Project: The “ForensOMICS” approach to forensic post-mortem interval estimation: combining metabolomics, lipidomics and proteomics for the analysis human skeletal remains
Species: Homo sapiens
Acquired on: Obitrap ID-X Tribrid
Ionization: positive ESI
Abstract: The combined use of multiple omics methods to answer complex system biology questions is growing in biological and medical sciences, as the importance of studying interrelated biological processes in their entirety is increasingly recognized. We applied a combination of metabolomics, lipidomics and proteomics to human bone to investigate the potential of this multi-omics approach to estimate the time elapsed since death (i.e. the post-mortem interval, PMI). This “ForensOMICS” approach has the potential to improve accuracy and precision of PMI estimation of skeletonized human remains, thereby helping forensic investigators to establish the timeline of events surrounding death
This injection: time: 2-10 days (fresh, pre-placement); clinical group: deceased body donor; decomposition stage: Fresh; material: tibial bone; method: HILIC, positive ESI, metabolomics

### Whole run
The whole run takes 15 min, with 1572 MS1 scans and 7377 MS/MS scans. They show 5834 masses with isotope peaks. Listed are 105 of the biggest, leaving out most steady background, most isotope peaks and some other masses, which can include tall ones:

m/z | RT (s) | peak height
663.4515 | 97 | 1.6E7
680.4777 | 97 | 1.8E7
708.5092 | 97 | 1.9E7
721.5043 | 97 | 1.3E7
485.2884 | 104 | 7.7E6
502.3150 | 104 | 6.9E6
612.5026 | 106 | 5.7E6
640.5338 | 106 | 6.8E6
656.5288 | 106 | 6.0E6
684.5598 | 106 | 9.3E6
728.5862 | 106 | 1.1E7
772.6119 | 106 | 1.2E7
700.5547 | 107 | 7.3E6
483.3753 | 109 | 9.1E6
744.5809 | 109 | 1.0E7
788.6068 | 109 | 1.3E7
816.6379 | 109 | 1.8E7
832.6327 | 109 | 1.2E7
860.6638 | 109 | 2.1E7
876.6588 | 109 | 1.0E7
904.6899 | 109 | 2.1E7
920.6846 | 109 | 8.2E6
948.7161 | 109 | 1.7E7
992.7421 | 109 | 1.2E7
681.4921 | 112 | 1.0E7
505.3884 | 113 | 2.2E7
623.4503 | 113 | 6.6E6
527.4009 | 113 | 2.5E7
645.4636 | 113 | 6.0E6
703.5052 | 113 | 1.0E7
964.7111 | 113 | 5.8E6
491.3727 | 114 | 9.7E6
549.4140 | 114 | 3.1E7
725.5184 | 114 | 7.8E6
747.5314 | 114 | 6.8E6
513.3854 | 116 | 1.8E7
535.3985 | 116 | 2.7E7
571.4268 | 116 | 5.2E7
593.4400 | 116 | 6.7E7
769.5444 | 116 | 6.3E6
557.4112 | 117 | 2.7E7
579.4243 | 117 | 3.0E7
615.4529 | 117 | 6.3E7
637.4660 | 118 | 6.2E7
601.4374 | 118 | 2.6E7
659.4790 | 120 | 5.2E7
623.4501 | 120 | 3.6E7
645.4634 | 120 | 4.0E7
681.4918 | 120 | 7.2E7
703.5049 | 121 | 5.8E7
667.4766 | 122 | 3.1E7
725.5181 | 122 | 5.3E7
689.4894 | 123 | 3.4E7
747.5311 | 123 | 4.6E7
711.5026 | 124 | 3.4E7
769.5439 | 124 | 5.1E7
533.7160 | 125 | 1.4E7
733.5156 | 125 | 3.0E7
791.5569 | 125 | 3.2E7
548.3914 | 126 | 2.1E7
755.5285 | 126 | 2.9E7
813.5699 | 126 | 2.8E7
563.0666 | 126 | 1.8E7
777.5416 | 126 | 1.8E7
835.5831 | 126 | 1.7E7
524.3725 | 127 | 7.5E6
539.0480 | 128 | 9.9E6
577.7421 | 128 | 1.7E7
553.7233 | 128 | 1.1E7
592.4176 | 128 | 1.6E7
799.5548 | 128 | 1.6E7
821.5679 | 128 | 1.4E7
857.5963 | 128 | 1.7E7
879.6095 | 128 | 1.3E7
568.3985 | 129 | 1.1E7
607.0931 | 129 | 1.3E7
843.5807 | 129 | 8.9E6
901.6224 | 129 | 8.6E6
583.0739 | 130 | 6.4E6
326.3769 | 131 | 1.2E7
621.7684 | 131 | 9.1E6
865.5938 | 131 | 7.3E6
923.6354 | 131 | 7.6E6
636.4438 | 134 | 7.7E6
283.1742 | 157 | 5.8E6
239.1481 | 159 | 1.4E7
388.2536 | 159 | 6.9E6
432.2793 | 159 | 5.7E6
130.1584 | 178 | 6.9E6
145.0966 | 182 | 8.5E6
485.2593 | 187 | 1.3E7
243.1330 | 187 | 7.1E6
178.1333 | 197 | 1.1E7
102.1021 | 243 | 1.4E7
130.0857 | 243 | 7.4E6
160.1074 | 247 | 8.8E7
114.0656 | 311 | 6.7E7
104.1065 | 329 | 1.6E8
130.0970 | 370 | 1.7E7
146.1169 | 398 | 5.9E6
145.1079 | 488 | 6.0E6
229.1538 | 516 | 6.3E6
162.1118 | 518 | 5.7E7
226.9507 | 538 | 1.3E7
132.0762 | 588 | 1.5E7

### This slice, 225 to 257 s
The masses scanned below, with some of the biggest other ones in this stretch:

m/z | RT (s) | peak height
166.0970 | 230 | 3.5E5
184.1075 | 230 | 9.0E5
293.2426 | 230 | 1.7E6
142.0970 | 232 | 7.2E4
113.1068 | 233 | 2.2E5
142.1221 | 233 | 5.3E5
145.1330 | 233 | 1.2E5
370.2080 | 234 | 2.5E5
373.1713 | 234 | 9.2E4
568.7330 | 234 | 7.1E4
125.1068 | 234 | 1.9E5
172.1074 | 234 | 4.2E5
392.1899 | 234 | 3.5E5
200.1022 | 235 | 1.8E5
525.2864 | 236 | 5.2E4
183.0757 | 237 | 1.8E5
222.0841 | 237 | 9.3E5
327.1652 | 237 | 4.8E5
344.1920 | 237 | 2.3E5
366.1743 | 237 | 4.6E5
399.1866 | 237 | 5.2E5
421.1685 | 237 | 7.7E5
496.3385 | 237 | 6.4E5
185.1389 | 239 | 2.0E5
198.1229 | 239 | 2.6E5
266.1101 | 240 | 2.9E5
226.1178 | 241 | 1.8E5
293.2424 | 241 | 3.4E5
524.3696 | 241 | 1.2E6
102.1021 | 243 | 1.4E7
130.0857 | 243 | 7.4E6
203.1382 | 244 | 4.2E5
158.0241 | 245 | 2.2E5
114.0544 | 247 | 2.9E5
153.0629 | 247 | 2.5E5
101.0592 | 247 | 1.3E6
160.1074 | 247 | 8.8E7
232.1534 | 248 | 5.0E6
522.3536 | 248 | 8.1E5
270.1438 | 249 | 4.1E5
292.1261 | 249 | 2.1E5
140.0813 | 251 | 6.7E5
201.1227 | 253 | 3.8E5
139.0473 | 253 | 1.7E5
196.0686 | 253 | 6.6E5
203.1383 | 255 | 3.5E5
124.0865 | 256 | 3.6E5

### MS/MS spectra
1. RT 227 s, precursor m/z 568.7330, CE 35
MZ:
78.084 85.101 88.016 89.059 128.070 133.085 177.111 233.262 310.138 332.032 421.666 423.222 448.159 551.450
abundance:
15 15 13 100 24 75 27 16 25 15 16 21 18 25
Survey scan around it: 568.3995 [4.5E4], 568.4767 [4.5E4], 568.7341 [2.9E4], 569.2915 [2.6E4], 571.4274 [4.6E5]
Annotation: No formula scored well. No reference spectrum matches. The spectrum may be mixed.

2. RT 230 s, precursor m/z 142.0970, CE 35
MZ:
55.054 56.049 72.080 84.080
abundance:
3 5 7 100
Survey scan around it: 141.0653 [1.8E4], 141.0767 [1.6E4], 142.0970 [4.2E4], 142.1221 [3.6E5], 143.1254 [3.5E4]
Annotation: Ion C6H12N3O+, likely [M+H]+ of C6H11N3O; structure open. The spectrum may be mixed.
Structure candidates for C6H11N3O [M+H]+, most likely first: 2-amino-4-propan-2-yl-1,4-dihydroimidazol-5-one, CC(C)C1N=C(N)NC1=O, p=4%; 2-amino-4-propyl-1,4-dihydroimidazol-5-one, CCCC1N=C(N)NC1=O, p=3%; 4-amino-5-ethyl-5-methyl-1H-imidazol-2-one, CCC1(C)NC(=O)N=C1N, p=3%; 2-amino-4-ethyl-4-methyl-1H-imidazol-5-one, CCC1(C)N=C(N)NC1=O, p=3%; something else, p=87%
Assigned peaks: m/z 56.049 C3H6N+; m/z 72.080 C4H10N+; m/z 84.080 C5H10N+

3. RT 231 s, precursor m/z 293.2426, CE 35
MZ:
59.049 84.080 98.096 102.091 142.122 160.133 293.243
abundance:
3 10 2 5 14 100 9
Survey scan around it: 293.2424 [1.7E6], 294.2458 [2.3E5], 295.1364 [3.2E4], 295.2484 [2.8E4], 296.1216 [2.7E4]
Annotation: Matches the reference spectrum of Edetol. Formula C14H32N2O4, ion [M+H]+, structure CC(O)CN(CCN(CC(C)O)CC(C)O)CC(C)O. Class: Organic nitrogen compounds > Organonitrogen compounds.
Assigned peaks: m/z 59.049 C3H7O+; m/z 84.080 C5H10N+; m/z 102.091 C5H12NO+; m/z 142.122 C8H16NO+; m/z 160.133 C8H18NO2+; m/z 293.243 C14H33N2O4+ (precursor)

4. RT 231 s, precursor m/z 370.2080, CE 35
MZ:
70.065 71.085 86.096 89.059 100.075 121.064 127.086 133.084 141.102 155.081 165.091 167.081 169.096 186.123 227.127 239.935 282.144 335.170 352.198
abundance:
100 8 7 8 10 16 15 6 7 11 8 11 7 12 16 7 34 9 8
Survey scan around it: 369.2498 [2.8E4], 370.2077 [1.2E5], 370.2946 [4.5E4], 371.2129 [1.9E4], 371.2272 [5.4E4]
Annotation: No formula scored well. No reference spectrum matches.

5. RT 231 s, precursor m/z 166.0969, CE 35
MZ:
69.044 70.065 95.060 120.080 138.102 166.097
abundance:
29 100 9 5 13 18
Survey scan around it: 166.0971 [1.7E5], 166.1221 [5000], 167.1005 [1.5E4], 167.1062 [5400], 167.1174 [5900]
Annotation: The ion is C8H12N3O+.
Assigned peaks: m/z 69.044 C3H5N2+; m/z 70.065 C4H8N+; m/z 95.060 C5H7N2+; m/z 138.102 C7H12N3+; m/z 166.097 C8H12N3O+ (precursor)

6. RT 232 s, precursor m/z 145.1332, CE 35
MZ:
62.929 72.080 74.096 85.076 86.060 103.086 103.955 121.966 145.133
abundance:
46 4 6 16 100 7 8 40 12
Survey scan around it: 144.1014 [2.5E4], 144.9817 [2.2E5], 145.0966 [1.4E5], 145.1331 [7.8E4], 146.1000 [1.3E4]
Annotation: Ion C7H17N2O+, likely [M+H]+ of C7H16N2O; structure open.
Assigned peaks: m/z 74.096 C4H12N+; m/z 85.076 C4H9N2+; m/z 86.060 C4H8NO+; m/z 103.086 C4H11N2O+; m/z 145.133 C7H17N2O+ (precursor)

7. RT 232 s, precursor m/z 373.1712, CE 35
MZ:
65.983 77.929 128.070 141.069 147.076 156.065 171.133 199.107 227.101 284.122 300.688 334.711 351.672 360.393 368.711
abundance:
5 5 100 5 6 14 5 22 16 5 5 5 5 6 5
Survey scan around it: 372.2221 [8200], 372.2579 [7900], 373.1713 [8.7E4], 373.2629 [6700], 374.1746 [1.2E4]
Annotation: Tentative formulas, best first: C15H25N4O7+, score 0.08. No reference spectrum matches.

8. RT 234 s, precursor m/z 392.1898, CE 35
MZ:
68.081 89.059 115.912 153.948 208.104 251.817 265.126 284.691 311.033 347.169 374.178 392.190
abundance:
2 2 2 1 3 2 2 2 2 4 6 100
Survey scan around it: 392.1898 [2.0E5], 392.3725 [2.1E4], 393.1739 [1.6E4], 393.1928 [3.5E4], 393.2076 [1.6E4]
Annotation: Ion formula probably C16H27N5NaO5+.

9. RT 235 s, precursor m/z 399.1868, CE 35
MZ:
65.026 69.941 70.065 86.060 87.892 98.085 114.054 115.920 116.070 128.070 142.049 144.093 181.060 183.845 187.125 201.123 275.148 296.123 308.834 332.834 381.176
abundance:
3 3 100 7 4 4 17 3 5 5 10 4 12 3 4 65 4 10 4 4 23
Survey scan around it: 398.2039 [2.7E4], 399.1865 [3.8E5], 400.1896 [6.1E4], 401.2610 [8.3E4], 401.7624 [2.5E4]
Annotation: Ion C17H27N4O7+, likely [M+H]+ of C17H26N4O7; structure open. Class: Polypeptides. A better scan would help confirm this.
Assigned peaks: m/z 70.065 C4H8N+; m/z 86.060 C4H8NO+; m/z 114.054 C5H8NO2+; m/z 116.070 C5H10NO2+; m/z 128.070 C6H10NO2+; m/z 142.049 C6H8NO3+; m/z 181.060 C8H9N2O3+; m/z 201.123 C9H17N2O3+; m/z 296.123 C13H18N3O5+

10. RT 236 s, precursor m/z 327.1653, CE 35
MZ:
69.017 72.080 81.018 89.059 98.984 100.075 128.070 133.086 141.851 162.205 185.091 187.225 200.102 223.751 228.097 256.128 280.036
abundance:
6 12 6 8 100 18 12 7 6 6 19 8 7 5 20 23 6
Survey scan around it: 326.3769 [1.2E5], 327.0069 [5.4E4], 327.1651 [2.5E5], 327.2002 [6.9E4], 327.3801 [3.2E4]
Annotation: No formula scored well. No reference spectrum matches.

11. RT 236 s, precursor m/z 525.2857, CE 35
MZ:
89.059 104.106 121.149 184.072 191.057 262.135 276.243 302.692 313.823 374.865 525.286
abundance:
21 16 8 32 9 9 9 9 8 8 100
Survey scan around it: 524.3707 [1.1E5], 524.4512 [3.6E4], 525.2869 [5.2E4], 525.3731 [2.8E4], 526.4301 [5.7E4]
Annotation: No formula scored well. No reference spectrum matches. The spectrum may be mixed.

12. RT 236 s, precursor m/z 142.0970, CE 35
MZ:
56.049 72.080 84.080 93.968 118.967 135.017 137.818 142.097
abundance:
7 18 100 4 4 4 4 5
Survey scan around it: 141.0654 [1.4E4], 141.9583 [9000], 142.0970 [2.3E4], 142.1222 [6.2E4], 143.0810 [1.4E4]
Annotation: Ion C6H12N3O+, likely [M+H]+ of C6H11N3O; structure open. The spectrum may be mixed.
Structure candidates for C6H11N3O [M+H]+, most likely first: 2-amino-4-propan-2-yl-1,4-dihydroimidazol-5-one, CC(C)C1N=C(N)NC1=O, p=4%; 2-amino-4-propyl-1,4-dihydroimidazol-5-one, CCCC1N=C(N)NC1=O, p=3%; 4-amino-5-ethyl-5-methyl-1H-imidazol-2-one, CCC1(C)NC(=O)N=C1N, p=3%; 2-amino-4-ethyl-4-methyl-1H-imidazol-5-one, CCC1(C)N=C(N)NC1=O, p=3%; something else, p=87%
Assigned peaks: m/z 56.049 C3H6N+; m/z 72.080 C4H10N+; m/z 84.080 C5H10N+; m/z 142.097 C6H12N3O+ (precursor)

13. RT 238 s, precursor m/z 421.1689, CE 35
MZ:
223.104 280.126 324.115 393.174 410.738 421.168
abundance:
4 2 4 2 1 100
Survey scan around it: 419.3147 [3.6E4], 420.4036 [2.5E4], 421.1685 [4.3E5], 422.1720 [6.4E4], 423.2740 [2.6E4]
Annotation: Appears at about the same time as scan 9, and together they fit one molecule, C17H26N4O7, as [M+H]+ there and [M+Na]+ here. That would make the ion C17H26N4NaO7+.
Assigned peaks: m/z 223.104 C9H16N2NaO3+; m/z 280.126 C11H19N3NaO4+; m/z 324.115 C12H19N3NaO6+; m/z 421.168 C17H26N4NaO7+ (precursor)

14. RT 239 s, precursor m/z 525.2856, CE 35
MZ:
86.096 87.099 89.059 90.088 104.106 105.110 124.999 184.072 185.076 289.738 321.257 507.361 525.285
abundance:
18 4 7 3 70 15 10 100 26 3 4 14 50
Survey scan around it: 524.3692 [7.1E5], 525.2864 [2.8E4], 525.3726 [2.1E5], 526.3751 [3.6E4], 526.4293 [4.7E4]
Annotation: No formula scored well. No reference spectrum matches. The spectrum may be mixed.

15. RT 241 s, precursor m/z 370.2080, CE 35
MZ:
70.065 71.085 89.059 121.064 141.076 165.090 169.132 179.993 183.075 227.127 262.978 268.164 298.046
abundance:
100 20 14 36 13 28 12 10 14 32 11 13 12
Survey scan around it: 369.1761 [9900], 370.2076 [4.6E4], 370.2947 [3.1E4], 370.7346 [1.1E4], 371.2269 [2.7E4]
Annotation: No formula scored well. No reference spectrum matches.

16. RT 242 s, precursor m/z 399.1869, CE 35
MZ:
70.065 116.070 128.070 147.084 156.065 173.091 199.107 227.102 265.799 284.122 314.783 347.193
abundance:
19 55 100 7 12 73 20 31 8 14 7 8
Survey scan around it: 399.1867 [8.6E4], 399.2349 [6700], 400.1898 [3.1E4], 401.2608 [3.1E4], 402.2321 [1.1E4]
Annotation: Ion C17H27N4O7+, likely [M+H]+ of C17H26N4O7; structure open. Class: Polypeptides.
Assigned peaks: m/z 70.065 C4H8N+; m/z 116.070 C5H10NO2+; m/z 128.070 C6H10NO2+; m/z 156.065 C7H10NO3+; m/z 173.091 C7H13N2O3+; m/z 199.107 C9H15N2O3+; m/z 227.102 C10H15N2O4+; m/z 284.122 C12H18N3O5+

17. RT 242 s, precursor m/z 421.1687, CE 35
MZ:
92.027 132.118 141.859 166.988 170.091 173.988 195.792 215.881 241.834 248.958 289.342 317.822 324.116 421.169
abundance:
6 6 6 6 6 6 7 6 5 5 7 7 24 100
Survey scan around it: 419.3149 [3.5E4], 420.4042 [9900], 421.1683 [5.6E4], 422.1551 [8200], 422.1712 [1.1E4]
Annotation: Elutes with scan 9, and together they fit one molecule, C17H26N4O7, as [M+H]+ there and [M+Na]+ here. So this ion is probably C17H26N4NaO7+.

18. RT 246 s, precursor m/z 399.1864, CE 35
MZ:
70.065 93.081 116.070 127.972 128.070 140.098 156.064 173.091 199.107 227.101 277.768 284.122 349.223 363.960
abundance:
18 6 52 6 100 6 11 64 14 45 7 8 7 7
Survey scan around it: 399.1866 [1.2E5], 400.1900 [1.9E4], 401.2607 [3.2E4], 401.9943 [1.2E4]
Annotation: Ion C17H27N4O7+, likely [M+H]+ of C17H26N4O7; structure open. Class: Polypeptides.
Assigned peaks: m/z 70.065 C4H8N+; m/z 116.070 C5H10NO2+; m/z 128.070 C6H10NO2+; m/z 156.064 C7H10NO3+; m/z 173.091 C7H13N2O3+; m/z 199.107 C9H15N2O3+; m/z 227.101 C10H15N2O4+; m/z 284.122 C12H18N3O5+

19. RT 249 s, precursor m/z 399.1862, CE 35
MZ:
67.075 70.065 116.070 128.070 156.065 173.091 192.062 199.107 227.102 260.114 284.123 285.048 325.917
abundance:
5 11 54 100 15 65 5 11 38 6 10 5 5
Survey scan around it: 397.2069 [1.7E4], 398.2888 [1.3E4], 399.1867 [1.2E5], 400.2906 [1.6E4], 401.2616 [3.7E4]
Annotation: Ion C17H27N4O7+, likely [M+H]+ of C17H26N4O7; structure open. Class: Polypeptides.
Assigned peaks: m/z 70.065 C4H8N+; m/z 116.070 C5H10NO2+; m/z 128.070 C6H10NO2+; m/z 156.065 C7H10NO3+; m/z 173.091 C7H13N2O3+; m/z 199.107 C9H15N2O3+; m/z 227.102 C10H15N2O4+; m/z 284.123 C12H18N3O5+

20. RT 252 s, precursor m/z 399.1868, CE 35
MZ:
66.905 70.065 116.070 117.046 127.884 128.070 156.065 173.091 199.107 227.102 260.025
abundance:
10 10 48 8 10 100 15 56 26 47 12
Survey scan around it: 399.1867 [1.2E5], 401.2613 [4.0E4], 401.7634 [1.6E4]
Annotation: Ion C17H27N4O7+, likely [M+H]+ of C17H26N4O7; structure open. Class: Polypeptides.
Assigned peaks: m/z 70.065 C4H8N+; m/z 116.070 C5H10NO2+; m/z 128.070 C6H10NO2+; m/z 156.065 C7H10NO3+; m/z 173.091 C7H13N2O3+; m/z 199.107 C9H15N2O3+; m/z 227.102 C10H15N2O4+

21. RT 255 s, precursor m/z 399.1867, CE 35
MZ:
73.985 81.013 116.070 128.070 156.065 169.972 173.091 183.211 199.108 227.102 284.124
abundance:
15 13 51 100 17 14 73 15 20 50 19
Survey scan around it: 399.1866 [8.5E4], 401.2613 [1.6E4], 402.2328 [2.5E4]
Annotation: Ion C17H27N4O7+, likely [M+H]+ of C17H26N4O7; structure open. Class: Polypeptides.
Assigned peaks: m/z 116.070 C5H10NO2+; m/z 128.070 C6H10NO2+; m/z 156.065 C7H10NO3+; m/z 173.091 C7H13N2O3+; m/z 199.108 C9H15N2O3+; m/z 227.102 C10H15N2O4+; m/z 284.124 C12H18N3O5+

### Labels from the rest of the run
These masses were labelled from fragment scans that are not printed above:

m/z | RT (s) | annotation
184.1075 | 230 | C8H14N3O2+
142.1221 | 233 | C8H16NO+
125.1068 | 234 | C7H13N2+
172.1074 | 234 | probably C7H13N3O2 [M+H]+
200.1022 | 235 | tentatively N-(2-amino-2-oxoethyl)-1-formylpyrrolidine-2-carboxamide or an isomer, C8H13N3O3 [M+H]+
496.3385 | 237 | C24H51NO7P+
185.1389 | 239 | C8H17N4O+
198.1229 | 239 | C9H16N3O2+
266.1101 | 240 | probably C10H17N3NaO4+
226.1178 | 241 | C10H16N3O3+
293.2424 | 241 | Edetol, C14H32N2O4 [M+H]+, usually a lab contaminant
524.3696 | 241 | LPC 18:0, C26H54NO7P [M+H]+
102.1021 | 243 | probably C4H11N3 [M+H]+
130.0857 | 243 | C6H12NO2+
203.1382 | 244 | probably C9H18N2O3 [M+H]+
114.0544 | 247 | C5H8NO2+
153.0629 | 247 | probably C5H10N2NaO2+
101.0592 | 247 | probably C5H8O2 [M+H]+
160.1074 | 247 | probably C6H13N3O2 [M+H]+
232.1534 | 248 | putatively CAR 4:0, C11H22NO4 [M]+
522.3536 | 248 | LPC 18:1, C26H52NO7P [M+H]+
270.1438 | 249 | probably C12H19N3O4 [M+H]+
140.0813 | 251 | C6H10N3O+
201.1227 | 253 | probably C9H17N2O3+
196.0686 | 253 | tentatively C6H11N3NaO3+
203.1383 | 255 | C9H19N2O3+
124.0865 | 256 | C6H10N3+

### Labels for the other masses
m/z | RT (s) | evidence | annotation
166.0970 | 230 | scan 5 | C8H12N3O+
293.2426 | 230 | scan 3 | putatively Edetol, C14H32N2O4 [M+H]+, usually a lab contaminant
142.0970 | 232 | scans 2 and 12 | probably C6H11N3O [M+H]+ (the spectrum may be mixed)
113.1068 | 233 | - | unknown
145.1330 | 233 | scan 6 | probably C7H16N2O [M+H]+
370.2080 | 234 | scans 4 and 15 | unknown
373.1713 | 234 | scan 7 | unknown
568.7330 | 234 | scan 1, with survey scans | probably an isotope peak of 568.3986
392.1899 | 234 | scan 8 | tentatively C16H27N5NaO5+
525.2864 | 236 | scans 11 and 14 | unknown
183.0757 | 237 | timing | probably [M+H-NH3]+ of the molecule that gives 200.1022 (C8H13N3O3)
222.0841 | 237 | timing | probably [M+Na]+ of the molecule that gives 200.1022 (C8H13N3O3)
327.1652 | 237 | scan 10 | unknown
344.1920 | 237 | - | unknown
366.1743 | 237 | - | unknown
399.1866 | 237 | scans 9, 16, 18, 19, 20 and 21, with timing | probably [M+H]+ of the molecule that gives 421.1685 (C17H26N4O7)
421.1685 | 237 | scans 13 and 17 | probably C17H26N4O7 [M+Na]+
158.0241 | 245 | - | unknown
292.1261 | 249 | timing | probably [M+Na]+ of the molecule that gives 270.1438 (C12H19N3O4)
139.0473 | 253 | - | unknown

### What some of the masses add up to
- At 235 s, 3 masses probably come from one molecule, tentatively N-(2-amino-2-oxoethyl)-1-formylpyrrolidine-2-carboxamide or an isomer (C8H13N3O3): 200.1022 [M+H]+, 222.0841 [M+Na]+ and 183.0757 [M+H-NH3]+.
- At 237 s, 2 masses probably come from one molecule, C17H26N4O7: 421.1685 [M+Na]+ and 399.1866 [M+H]+.
- At 249 s, 2 masses probably come from one molecule, C12H19N3O4: 270.1438 [M+H]+ and 292.1261 [M+Na]+.